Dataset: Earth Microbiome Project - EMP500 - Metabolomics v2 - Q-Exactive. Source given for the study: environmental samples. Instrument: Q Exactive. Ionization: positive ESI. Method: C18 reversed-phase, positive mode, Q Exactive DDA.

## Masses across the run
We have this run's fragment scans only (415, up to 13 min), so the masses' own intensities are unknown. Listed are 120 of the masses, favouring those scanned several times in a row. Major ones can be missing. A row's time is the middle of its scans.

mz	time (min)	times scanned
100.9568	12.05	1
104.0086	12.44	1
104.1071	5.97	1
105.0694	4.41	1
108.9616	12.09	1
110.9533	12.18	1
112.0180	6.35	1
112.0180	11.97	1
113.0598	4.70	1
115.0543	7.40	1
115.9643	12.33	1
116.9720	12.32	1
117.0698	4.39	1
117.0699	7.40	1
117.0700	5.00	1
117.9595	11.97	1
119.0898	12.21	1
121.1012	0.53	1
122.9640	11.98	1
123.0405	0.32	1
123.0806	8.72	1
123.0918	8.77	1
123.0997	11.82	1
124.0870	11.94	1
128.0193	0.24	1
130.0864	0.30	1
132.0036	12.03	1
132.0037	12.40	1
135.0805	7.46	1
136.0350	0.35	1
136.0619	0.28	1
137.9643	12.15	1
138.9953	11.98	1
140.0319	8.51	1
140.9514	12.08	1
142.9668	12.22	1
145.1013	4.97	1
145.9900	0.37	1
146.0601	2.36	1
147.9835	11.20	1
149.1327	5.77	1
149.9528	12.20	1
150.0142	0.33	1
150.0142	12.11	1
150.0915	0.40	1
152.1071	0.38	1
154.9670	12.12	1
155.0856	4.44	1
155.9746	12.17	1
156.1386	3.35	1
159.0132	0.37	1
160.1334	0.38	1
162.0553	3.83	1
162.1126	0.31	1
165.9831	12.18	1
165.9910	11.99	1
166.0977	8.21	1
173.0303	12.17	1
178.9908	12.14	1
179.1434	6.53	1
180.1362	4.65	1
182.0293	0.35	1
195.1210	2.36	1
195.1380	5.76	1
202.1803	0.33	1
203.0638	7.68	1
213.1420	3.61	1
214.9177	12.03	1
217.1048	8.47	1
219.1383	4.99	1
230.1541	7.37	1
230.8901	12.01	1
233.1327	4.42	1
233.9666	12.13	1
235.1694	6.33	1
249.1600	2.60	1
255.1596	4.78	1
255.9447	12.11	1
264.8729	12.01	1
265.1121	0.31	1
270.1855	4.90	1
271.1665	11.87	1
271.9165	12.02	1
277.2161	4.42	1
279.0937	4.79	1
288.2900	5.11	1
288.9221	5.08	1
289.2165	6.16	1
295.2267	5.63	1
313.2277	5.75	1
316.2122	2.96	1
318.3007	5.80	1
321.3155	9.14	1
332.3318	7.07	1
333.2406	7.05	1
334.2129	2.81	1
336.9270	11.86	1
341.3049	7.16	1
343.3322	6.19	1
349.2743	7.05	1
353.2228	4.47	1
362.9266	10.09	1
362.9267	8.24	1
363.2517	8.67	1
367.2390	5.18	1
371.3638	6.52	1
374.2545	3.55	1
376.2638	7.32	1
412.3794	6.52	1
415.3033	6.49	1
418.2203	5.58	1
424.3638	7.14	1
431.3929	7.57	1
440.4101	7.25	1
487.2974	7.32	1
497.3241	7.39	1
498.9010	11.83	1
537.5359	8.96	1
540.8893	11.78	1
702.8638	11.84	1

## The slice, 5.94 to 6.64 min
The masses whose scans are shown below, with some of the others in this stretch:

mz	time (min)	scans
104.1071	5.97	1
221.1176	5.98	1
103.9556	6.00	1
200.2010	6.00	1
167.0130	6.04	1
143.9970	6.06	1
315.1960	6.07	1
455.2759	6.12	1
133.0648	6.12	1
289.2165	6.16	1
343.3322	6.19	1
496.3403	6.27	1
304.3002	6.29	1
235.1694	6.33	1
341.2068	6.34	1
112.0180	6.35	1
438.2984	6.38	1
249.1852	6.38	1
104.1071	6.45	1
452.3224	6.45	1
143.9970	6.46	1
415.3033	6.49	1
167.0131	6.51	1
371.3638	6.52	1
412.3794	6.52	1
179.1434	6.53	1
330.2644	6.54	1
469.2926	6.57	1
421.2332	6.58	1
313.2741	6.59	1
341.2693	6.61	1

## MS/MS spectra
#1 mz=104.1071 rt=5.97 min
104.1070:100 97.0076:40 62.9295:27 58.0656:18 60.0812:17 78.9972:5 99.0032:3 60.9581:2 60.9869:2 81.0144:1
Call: Composition C5H14NO+; not identified further.

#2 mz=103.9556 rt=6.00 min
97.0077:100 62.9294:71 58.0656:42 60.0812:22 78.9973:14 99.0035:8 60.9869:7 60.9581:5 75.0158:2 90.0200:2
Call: No formula scored well. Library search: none.

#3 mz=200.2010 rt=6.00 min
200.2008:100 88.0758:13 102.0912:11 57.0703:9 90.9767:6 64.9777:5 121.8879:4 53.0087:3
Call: Likely Dodecanamide, CCCCCCCCCCCC(N)=O or a close isomer (C12H25NO, [M+H]+).
Peak assignments:
m/z 57.0703 C4H9+
m/z 88.0758 C4H10NO+
m/z 102.0912 C5H12NO+ (loss of C7H14)
m/z 200.2008 C12H26NO+ (precursor)

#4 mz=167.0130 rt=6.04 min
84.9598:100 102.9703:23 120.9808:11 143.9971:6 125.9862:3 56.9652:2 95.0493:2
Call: Likely inorganic or metal-containing ion.

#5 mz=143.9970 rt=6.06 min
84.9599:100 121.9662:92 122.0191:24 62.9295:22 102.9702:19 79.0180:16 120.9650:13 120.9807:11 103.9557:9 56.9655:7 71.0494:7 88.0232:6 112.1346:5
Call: Likely inorganic or metal-containing ion.

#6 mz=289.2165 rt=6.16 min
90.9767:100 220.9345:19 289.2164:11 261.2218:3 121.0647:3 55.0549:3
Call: Composition C19H29O2+; not identified further. A better scan would help confirm this. Some main peaks are unassigned, so the spectrum may be mixed.

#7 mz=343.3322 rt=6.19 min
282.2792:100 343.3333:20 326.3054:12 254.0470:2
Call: C20H43N2O2+; most likely C20H42N2O2 as [M+H]+. No structure assigned.
Peak assignments:
m/z 282.2792 C18H36NO+ (loss of C2H7NO)
m/z 326.3054 C20H40NO2+ (loss of NH3)
m/z 343.3333 C20H43N2O2+ (precursor)

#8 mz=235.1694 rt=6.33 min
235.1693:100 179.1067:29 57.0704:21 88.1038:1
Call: Tentatively 3,5-Ditert-butyl-4-hydroxybenzaldehyde, CC(C)(C)c1cc(C=O)cc(C(C)(C)C)c1O or a related isomer (C15H22O2, [M+H]+).
Peak assignments:
m/z 57.0704 C4H9+
m/z 179.1067 C11H15O2+ (loss of C4H8)
m/z 235.1693 C15H23O2+ (precursor)
Structure candidates for C15H22O2 [M+H]+, most likely first:
3,5-Ditert-butyl-4-hydroxybenzaldehyde, CC(C)(C)c1cc(C=O)cc(C(C)(C)C)c1O: 0.48
3,5-Di-tert-butylsalicylaldehyde, CC(C)(C)c1cc(C=O)c(O)c(C(C)(C)C)c1: 0.13
[2,6-di(butan-2-yl)phenyl] formate, CCC(C)c1cccc(C(C)CC)c1OC=O: 0.04
other: 0.35

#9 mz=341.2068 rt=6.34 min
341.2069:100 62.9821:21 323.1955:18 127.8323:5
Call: Tentative composition C17H29N2O5+. A better scan would help confirm this.

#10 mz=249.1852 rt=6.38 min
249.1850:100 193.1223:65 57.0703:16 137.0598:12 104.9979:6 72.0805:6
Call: [M+H]+ of C16H24O2, probably 3',5'-Bis(tert-butyl)-4'-hydroxyacetophenone, CC(=O)c1cc(C(C)(C)C)c(O)c(C(C)(C)C)c1.
Peak assignments:
m/z 57.0703 C4H9+ from *C(C)(C)C
m/z 137.0598 C8H9O2+
m/z 193.1223 C12H17O2+ from *c1cc(C(C)=O)cc(C(C)(C)C)c1O
m/z 249.1850 C16H25O2+ (precursor)
Structure candidates for C16H24O2 [M+H]+, most likely first:
3',5'-Bis(tert-butyl)-4'-hydroxyacetophenone, CC(=O)c1cc(C(C)(C)C)c(O)c(C(C)(C)C)c1: 0.76
1-(3,5-ditert-butyl-2-hydroxyphenyl)ethanone, CC(=O)c1cc(C(C)(C)C)cc(C(C)(C)C)c1O: 0.03
7-tert-butyl-2,2,8-trimethyl-3,4-dihydrochromen-6-ol, Cc1c2c(cc(O)c1C(C)(C)C)CCC(C)(C)O2: 0.03
other: 0.18

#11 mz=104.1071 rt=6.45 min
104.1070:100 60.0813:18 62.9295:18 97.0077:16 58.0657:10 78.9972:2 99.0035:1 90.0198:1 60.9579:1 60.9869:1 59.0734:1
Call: Likely Choline, C[N+](C)(C)CCO or a close isomer (C5H14NO, [M]+).

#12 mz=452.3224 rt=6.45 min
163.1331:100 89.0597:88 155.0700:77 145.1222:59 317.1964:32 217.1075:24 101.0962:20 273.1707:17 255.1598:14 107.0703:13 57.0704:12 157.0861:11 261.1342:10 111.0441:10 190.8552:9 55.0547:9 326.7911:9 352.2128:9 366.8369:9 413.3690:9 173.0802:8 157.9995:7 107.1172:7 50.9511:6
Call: [M+NH4]+ of C22H42O8; best candidate, uncertain: Bis[2-(2-butoxyethoxy)ethyl] hexandioate, CCCCOCCOCCOC(=O)CCCCC(=O)OCCOCCOCCCC.
Peak assignments:
m/z 55.0547 C4H7+
m/z 57.0704 C4H9+
m/z 89.0597 C4H9O2+
m/z 101.0962 C6H13O+
m/z 107.0703 C4H11O3+
m/z 111.0441 C6H7O2+
m/z 145.1222 C8H17O2+
m/z 155.0700 C8H11O3+
m/z 157.0861 C8H13O3+
m/z 163.1331 C8H19O3+
m/z 173.0802 C8H13O4+
m/z 217.1075 C10H17O5+
Structure candidates for C22H42O8 [M+NH4]+, most likely first:
Bis[2-(2-butoxyethoxy)ethyl] hexandioate, CCCCOCCOCCOC(=O)CCCCC(=O)OCCOCCOCCCC: 0.70
bis[2-(2-butoxyethoxy)ethyl] 2-propylpropanedioate, CCCCOCCOCCOC(=O)C(CCC)C(=O)OCCOCCOCCCC: 0.03
other: 0.27

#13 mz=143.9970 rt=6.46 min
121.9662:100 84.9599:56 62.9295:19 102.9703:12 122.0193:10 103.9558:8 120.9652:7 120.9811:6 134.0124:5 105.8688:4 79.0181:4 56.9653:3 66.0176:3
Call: Likely inorganic or metal-containing ion.

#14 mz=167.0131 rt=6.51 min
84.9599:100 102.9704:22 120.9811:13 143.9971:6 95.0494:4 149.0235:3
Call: Likely inorganic or metal-containing ion.

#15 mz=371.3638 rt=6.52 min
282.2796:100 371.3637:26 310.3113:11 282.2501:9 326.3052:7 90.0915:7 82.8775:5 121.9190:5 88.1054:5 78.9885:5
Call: Tentative composition C22H47N2O2+.
Peak assignments:
m/z 90.0915 C4H12NO+
m/z 282.2796 C18H36NO+ (loss of C4H11NO)
m/z 310.3113 C20H40NO+ (loss of C2H7NO)
m/z 326.3052 C20H40NO2+ (loss of C2H7N)
m/z 371.3637 C22H47N2O2+ (precursor)

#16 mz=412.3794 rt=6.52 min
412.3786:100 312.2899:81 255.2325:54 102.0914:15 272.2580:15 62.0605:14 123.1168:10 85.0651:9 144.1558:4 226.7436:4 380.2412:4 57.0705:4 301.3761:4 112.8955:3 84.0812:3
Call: C25H50NO3+; most likely C25H49NO3 as [M+H]+. No structure assigned. Likely class: Fatty Acyls.
Peak assignments:
m/z 57.0705 C4H9+
m/z 62.0605 C2H8NO+
m/z 84.0812 C5H10N+
m/z 85.0651 C5H9O+
m/z 102.0914 C5H12NO+
m/z 123.1168 C9H15+
m/z 255.2325 C16H31O2+
m/z 272.2580 C16H34NO2+
m/z 312.2899 C19H38NO2+
m/z 412.3786 C25H50NO3+ (precursor)
Structure candidates for C25H49NO3 [M+H]+, most likely first:
CCCCCCCCCCCCCC(=O)OCCN1C(C)(C)CC(O)CC1(C)C (in silico): 0.18
other: 0.82

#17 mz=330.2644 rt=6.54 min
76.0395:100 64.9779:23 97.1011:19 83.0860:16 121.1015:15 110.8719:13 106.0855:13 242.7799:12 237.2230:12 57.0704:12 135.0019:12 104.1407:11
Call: Tentatively 3-hydroxyhexadecanoyl glycine, CCCCCCCCCCCCCC(O)CC(=O)NCC(=O)O or a related isomer (C18H35NO4, [M+H]+).
Peak assignments:
m/z 57.0704 C4H9+
m/z 76.0395 C2H6NO2+
m/z 83.0860 C6H11+
m/z 97.1011 C7H13+
m/z 106.0855 C4H12NO2+
m/z 121.1015 C9H13+
Structure candidates for C18H35NO4 [M+H]+, most likely first:
3-hydroxyhexadecanoyl glycine, CCCCCCCCCCCCCC(O)CC(=O)NCC(=O)O: 0.13
other: 0.87

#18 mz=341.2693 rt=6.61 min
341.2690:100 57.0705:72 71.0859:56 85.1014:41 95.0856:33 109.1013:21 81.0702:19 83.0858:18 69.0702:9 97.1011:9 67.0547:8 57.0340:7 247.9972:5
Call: Tentative composition C20H37O4+. A better scan would help confirm this.
Peak assignments:
m/z 57.0340 C3H5O+
m/z 57.0705 C4H9+
m/z 67.0547 C5H7+
m/z 69.0702 C5H9+
m/z 71.0859 C5H11+
m/z 81.0702 C6H9+
m/z 83.0858 C6H11+
m/z 85.1014 C6H13+
m/z 95.0856 C7H11+
m/z 97.1011 C7H13+
m/z 109.1013 C8H13+
m/z 341.2690 C20H37O4+ (precursor)

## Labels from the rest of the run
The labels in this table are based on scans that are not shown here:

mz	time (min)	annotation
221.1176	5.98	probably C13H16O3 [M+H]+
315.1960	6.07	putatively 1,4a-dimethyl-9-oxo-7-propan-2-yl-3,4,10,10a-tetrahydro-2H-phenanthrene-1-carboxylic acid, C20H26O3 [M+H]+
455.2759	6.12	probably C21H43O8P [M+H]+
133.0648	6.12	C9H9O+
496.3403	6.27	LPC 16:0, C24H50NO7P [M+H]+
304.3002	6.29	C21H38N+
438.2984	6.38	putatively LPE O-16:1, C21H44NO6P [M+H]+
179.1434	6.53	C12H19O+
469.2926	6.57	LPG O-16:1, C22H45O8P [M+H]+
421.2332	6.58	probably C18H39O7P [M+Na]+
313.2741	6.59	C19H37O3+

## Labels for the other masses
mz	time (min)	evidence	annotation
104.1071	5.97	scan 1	probably C5H14NO+
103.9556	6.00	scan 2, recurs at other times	unassigned (perhaps background, or a peak's tail)
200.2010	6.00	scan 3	likely Dodecanamide or an isomer, C12H25NO [M+H]+, usually a lab contaminant
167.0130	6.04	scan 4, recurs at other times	probably an inorganic or metal-containing ion (perhaps background, or a peak's tail)
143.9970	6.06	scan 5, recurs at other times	probably an inorganic or metal-containing ion (perhaps background, or a peak's tail)
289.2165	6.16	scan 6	probably C19H29O2+ (the spectrum may be mixed)
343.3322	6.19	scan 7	probably C20H42N2O2 [M+H]+
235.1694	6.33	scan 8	tentatively 3,5-Ditert-butyl-4-hydroxybenzaldehyde or an isomer, C15H22O2 [M+H]+, usually a lab contaminant
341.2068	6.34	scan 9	tentatively C17H29N2O5+
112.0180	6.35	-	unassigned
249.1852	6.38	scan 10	likely 3',5'-Bis(tert-butyl)-4'-hydroxyacetophenone, C16H24O2 [M+H]+, usually a lab contaminant
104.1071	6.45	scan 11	likely Choline or an isomer, C5H14NO [M]+
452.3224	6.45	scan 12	tentatively Bis[2-(2-butoxyethoxy)ethyl] hexandioate, C22H42O8 [M+NH4]+, usually a lab contaminant
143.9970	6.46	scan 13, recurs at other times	probably an inorganic or metal-containing ion (perhaps background, or a peak's tail)
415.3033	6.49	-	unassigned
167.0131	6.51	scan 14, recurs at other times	probably an inorganic or metal-containing ion (perhaps background, or a peak's tail)
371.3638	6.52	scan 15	tentatively C22H47N2O2+
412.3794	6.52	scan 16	probably C25H49NO3 [M+H]+
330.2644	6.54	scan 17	tentatively 3-hydroxyhexadecanoyl glycine or an isomer, C18H35NO4 [M+H]+
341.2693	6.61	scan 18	tentatively C20H37O4+